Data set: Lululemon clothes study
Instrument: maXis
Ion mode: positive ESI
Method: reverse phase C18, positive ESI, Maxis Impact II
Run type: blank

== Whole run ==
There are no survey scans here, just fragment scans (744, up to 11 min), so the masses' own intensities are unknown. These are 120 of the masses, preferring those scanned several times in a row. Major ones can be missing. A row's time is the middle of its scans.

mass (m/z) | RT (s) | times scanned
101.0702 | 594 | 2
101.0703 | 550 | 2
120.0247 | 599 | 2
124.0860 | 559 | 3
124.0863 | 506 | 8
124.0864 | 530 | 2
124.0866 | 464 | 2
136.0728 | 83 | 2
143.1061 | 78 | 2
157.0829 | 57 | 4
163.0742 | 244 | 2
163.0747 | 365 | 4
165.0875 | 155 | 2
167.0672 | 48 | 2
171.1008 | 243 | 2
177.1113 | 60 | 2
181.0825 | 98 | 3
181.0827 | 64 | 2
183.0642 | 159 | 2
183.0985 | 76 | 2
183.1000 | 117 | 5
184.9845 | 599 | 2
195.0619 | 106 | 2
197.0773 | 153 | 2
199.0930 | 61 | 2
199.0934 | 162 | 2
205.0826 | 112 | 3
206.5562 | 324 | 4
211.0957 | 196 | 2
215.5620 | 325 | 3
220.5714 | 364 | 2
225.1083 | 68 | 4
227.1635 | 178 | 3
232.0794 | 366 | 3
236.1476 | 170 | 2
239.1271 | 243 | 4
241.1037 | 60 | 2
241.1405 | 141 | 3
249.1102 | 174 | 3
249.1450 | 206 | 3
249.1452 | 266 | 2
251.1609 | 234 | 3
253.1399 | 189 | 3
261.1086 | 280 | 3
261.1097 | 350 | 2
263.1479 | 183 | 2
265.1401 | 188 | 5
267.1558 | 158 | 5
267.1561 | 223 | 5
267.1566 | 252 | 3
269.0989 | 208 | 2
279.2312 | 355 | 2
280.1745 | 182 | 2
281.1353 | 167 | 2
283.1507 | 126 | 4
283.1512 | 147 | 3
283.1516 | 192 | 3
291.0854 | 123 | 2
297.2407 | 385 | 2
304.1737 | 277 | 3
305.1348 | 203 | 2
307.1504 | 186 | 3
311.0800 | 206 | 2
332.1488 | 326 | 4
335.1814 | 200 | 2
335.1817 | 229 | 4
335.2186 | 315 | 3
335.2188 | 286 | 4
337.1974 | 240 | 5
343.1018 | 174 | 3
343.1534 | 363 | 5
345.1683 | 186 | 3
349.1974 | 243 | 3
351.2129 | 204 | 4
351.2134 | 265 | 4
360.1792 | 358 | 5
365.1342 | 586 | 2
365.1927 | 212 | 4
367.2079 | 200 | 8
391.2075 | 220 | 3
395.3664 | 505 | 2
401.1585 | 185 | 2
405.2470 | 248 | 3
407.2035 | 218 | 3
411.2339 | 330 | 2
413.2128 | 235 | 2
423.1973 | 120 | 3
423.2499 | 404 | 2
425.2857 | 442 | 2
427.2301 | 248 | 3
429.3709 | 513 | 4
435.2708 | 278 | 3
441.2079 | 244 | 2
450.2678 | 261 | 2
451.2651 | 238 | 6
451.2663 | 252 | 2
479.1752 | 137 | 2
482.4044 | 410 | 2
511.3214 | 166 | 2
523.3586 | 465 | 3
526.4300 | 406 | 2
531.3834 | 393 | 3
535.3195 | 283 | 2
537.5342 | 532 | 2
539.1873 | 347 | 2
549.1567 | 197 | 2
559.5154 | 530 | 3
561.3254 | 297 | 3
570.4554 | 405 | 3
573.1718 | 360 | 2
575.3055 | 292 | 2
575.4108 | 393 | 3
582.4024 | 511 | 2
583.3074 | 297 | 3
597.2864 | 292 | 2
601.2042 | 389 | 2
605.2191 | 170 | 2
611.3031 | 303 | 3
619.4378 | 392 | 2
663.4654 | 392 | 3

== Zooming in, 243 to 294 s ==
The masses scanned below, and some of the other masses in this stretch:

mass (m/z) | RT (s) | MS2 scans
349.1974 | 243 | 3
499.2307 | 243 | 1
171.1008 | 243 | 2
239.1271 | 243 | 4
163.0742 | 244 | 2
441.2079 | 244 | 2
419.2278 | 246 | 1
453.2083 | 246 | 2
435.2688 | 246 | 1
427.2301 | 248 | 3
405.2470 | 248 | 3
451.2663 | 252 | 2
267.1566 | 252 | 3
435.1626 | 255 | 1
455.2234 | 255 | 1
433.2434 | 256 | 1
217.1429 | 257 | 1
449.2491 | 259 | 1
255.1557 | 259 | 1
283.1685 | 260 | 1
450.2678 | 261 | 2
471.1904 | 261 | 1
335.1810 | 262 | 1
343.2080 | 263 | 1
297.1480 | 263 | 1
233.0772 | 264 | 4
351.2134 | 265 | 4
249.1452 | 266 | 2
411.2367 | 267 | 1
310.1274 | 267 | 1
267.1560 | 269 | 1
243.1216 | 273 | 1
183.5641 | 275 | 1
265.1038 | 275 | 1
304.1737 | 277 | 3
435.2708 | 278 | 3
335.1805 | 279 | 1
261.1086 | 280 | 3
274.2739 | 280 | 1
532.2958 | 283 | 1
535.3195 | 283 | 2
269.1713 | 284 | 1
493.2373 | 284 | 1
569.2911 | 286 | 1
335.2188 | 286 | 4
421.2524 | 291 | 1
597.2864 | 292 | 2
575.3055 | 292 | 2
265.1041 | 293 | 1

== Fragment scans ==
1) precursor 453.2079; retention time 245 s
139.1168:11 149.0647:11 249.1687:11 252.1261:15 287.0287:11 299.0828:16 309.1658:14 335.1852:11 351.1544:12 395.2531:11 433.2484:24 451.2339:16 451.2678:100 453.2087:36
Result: Tentative composition C21H34NaO9+. Another ion of the same compound would help confirm this. Much of the strong signal is not assigned to this ion.

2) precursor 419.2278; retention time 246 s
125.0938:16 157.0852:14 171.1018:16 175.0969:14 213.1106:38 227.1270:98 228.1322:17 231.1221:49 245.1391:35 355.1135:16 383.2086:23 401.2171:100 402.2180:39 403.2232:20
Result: Tentative composition C20H35O9+.
Peak assignments: 157.0852 C8H13O3+; 171.1018 C9H15O3+; 175.0969 C8H15O4+; 213.1106 C11H17O4+; 227.1270 C12H19O4+; 231.1221 C11H19O5+; 245.1391 C12H21O5+; 383.2086 C20H31O7+ (2 H2O lost); 401.2171 C20H33O8+ (H2O lost)

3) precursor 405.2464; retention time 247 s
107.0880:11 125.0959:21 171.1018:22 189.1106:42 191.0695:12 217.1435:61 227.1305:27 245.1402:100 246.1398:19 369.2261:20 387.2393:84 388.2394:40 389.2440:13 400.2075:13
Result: Tentative composition C20H37O8+.
Peak assignments: 125.0959 C8H13O+; 171.1018 C9H15O3+; 189.1106 C9H17O4+; 191.0695 C11H11O3+; 217.1435 C11H21O4+; 227.1305 C12H19O4+; 245.1402 C12H21O5+; 369.2261 C20H33O6+ (2 H2O lost); 387.2393 C20H35O7+ (H2O lost)

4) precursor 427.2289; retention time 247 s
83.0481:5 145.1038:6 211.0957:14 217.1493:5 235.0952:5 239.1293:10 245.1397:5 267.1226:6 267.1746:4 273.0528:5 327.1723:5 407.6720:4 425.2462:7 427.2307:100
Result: Tentative composition C20H36NaO8+.
Peak assignments: 235.0952 C11H16NaO4+; 239.1293 C13H19O4+; 245.1397 C12H21O5+; 267.1226 C12H20NaO5+; 427.2307 precursor

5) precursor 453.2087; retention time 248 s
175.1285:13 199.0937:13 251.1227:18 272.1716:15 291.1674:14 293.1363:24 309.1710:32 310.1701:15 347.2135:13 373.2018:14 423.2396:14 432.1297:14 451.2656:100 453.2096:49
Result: Tentative composition C21H34NaO9+. Another ion of the same compound would help confirm this.

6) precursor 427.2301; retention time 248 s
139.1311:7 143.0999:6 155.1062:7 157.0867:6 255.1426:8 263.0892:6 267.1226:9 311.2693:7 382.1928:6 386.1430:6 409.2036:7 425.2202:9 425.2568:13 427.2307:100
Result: The ion is C20H36NaO8+. Another ion of the same compound would help confirm this.

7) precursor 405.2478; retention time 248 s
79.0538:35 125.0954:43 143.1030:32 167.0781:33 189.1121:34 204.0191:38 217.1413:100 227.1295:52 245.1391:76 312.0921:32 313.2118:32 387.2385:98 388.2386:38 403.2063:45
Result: The ion is C20H37O8+. A better scan would help confirm this. Much of the strong signal is not assigned to this ion.

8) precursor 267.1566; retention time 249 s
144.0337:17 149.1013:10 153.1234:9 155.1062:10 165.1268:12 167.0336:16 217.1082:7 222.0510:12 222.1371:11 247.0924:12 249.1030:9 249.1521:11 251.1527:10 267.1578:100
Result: Tentative composition C15H23O4+. A better scan would help confirm this.

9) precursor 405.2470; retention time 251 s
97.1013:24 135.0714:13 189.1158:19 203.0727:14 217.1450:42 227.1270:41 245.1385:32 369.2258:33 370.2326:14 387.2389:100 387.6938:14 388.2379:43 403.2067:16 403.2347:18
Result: Tentative composition C20H37O8+.
Peak assignments: 97.1013 C7H13+; 203.0727 C12H11O3+; 217.1450 C11H21O4+; 227.1270 C12H19O4+; 245.1385 C12H21O5+; 369.2258 C20H33O6+ (2 H2O lost); 387.2389 C20H35O7+ (H2O lost)

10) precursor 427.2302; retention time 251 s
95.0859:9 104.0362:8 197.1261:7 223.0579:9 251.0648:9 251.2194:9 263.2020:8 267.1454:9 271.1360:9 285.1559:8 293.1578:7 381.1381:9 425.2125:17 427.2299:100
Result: Tentative composition C21H34F2NaO5+. Another ion of the same compound would help confirm this.

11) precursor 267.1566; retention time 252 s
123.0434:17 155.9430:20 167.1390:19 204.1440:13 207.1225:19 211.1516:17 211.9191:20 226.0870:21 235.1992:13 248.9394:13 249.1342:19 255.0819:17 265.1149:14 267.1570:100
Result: Tentative composition C15H23O4+. A better scan would help confirm this. Much of the strong signal is not assigned to this ion.

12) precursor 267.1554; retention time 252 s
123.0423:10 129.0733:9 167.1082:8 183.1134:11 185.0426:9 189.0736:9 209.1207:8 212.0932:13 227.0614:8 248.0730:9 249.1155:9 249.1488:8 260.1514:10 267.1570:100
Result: Tentative composition C15H23O4+. A better scan would help confirm this.

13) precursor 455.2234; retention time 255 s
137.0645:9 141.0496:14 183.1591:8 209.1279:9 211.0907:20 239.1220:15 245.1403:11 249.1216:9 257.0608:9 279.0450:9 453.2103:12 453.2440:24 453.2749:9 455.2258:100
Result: The ion is C21H36NaO9+. Another ion of the same compound would help confirm this.

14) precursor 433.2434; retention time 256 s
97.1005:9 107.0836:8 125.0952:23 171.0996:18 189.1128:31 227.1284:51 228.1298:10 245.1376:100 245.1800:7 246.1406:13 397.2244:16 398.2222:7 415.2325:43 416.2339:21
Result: Tentative composition C21H37O9+.
Peak assignments: 97.1005 C7H13+; 125.0952 C8H13O+; 189.1128 C9H17O4+; 227.1284 C12H19O4+; 245.1376 C12H21O5+; 397.2244 C21H33O7+ (2 H2O lost); 415.2325 C21H35O8+ (H2O lost)

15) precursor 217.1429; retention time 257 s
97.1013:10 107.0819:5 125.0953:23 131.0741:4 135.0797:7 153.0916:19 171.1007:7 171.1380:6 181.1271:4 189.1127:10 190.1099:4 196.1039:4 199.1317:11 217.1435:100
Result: Tentatively azelaic acid monoethyl ester, CCOC(=O)CCCCCCCC(=O)O (C11H20O4, [M+H]+).
Possible structures for C11H20O4 [M+H]+ (probability): azelaic acid monoethyl ester, CCOC(=O)CCCCCCCC(=O)O 68%; other 32%
Peak assignments: 97.1013 C7H13+; 125.0953 C8H13O+ (C3H8O3 lost); 135.0797 C9H11O+; 153.0916 C9H13O2+; 171.1007 C9H15O3+ (C2H6O lost); 171.1380 C10H19O2+ (CH2O2 lost); 189.1127 C9H17O4+ (C2H4 lost); 199.1317 C11H19O3+ (H2O lost); 217.1435 precursor

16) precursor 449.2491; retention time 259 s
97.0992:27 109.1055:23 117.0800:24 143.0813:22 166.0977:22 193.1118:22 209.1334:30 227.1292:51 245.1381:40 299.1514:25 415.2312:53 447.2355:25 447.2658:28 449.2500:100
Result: Tentative composition C25H37O7+. A better scan would help confirm this.

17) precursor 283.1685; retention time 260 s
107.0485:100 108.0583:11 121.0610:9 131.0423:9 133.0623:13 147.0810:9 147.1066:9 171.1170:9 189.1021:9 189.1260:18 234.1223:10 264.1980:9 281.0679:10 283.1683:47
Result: Likely formula C19H22O2 ([M+H]+, ion C19H23O2+).
Peak assignments: 107.0485 C7H7O+; 147.0810 C10H11O+; 171.1170 C13H15+; 189.1260 C13H17O+ (C6H6O lost)

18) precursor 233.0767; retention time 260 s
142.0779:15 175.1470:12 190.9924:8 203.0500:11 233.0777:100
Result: Tentative composition C11H14NaO4+. A better scan would help confirm this.

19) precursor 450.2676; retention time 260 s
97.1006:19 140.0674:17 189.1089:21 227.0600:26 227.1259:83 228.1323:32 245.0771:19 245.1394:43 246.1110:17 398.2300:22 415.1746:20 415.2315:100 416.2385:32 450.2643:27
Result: Tentative composition C21H40NO9+.
Peak assignments: 97.1006 C7H13+; 227.1259 C12H19O4+; 245.1394 C12H21O5+; 246.1110 C14H16NO3+; 415.2315 C21H35O8+ (H2O + NH3 lost)

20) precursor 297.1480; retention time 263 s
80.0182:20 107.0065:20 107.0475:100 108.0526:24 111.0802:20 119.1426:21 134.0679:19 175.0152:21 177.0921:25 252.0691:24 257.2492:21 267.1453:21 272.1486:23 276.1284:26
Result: Tentative composition C19H21O3+. Much of the strong signal is not assigned to this ion.

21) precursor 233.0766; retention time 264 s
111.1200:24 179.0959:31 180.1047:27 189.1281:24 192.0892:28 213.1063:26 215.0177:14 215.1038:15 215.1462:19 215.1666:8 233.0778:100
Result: Tentative composition C11H14NaO4+. A better scan would help confirm this. Much of the strong signal is not assigned to this ion.

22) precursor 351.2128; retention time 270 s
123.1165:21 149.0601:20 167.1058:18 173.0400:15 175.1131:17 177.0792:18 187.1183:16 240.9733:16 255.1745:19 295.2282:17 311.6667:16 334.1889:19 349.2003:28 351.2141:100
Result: Tentative composition C20H31O5+. A better scan would help confirm this.

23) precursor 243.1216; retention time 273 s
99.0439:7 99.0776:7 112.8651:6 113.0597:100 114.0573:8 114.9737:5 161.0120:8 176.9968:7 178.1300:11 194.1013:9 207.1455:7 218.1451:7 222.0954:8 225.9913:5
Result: Tentative composition C12H19O5+. Another ion of the same compound would help confirm this.
Peak assignments: 99.0439 C5H7O2+; 113.0597 C6H9O2+

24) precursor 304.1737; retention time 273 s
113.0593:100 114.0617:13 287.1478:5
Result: Tentative composition C14H26NO6+. A better scan would help confirm this.
Peak assignments: 113.0593 C6H9O2+; 287.1478 C14H23O6+ (NH3 lost)

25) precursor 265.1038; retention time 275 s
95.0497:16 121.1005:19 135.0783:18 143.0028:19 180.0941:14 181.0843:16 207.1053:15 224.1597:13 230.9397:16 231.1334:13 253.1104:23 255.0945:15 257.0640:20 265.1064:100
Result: Tentative composition C12H18NaO5+. Another ion of the same compound would help confirm this.

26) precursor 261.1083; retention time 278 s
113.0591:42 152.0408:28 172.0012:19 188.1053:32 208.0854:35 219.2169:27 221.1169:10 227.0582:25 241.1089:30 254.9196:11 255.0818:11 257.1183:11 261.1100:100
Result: Tentative composition C13H18NaO4+. Another ion of the same compound would help confirm this.

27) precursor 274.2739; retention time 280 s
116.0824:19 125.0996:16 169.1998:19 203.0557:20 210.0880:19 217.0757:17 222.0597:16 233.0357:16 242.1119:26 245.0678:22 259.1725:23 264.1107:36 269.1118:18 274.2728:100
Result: Tentative composition C16H36NO2+. A better scan would help confirm this. Much of the strong signal is not assigned to this ion.

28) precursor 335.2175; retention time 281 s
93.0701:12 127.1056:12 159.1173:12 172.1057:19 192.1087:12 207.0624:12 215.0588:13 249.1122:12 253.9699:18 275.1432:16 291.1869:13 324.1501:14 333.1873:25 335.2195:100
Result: Tentative composition C20H31O4+. A better scan would help confirm this. Much of the strong signal is not assigned to this ion.

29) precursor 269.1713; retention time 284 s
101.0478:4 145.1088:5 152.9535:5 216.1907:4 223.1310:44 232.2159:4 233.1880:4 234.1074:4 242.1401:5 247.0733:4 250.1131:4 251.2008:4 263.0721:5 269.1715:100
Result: Losses from the precursor: C2H6O to 223.1310.

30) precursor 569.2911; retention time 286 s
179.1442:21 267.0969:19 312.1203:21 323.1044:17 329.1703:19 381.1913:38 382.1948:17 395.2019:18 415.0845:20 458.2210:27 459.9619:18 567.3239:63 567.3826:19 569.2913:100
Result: No confident match or formula.

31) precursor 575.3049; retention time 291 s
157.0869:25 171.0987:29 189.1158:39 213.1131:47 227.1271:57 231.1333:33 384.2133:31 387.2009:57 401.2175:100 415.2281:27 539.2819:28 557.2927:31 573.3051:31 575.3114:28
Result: Tentative composition C28H47O12+.
Peak assignments: 157.0869 C8H13O3+; 213.1131 C11H17O4+; 227.1271 C12H19O4+; 387.2009 C19H31O8+; 401.2175 C20H33O8+; 415.2281 C21H35O8+; 539.2819 C28H43O10+ (2 H2O lost); 557.2927 C28H45O11+ (H2O lost)

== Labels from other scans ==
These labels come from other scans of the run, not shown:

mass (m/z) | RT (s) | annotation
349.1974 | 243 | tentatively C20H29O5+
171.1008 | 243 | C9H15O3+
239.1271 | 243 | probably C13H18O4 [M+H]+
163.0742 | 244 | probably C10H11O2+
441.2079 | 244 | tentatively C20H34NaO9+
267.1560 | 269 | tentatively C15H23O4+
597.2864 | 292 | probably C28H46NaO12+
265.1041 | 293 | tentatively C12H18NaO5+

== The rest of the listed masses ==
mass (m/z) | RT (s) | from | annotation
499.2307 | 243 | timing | probably [2M+Na]+ of the molecule that gives 239.1271 (C13H18O4)
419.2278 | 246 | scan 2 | tentatively C20H35O9+
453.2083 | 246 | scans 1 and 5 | tentatively C21H34NaO9+ (the spectrum may be mixed)
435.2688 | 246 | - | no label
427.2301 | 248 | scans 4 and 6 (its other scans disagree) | tentatively C20H36NaO8+
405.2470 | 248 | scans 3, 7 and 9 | tentatively C20H37O8+
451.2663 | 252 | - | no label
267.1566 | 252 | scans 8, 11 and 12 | tentatively C15H23O4+
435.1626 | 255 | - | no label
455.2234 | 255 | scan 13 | probably C21H36NaO9+
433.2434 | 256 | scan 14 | tentatively C21H37O9+
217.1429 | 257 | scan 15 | tentatively azelaic acid monoethyl ester, C11H20O4 [M+H]+
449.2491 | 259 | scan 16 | tentatively C25H37O7+
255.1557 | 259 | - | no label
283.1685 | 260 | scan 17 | probably C19H22O2 [M+H]+
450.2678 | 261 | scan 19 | tentatively C21H40NO9+
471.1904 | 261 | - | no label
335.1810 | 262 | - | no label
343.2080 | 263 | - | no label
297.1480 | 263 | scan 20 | tentatively C19H21O3+ (the spectrum may be mixed)
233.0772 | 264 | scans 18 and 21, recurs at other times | tentatively C11H14NaO4+ (perhaps background, or a peak's tail)
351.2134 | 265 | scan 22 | tentatively C20H31O5+
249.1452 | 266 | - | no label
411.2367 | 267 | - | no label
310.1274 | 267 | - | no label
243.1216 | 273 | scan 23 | tentatively C12H19O5+
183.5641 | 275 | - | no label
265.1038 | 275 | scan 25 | tentatively C12H18NaO5+
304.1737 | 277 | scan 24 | tentatively C14H26NO6+
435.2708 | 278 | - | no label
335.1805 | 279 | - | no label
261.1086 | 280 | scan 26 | tentatively C13H18NaO4+
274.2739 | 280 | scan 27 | tentatively C16H36NO2+ (the spectrum may be mixed)
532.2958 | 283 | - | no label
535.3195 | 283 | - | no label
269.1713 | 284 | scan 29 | no label
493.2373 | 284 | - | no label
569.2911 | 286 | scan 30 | no label
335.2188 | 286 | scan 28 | tentatively C20H31O4+ (the spectrum may be mixed)
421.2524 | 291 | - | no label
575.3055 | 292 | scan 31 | tentatively C28H47O12+

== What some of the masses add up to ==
- At 243 s, 2 masses probably come from one molecule, C13H18O4: 239.1271 [M+H]+ and 499.2307 [2M+Na]+.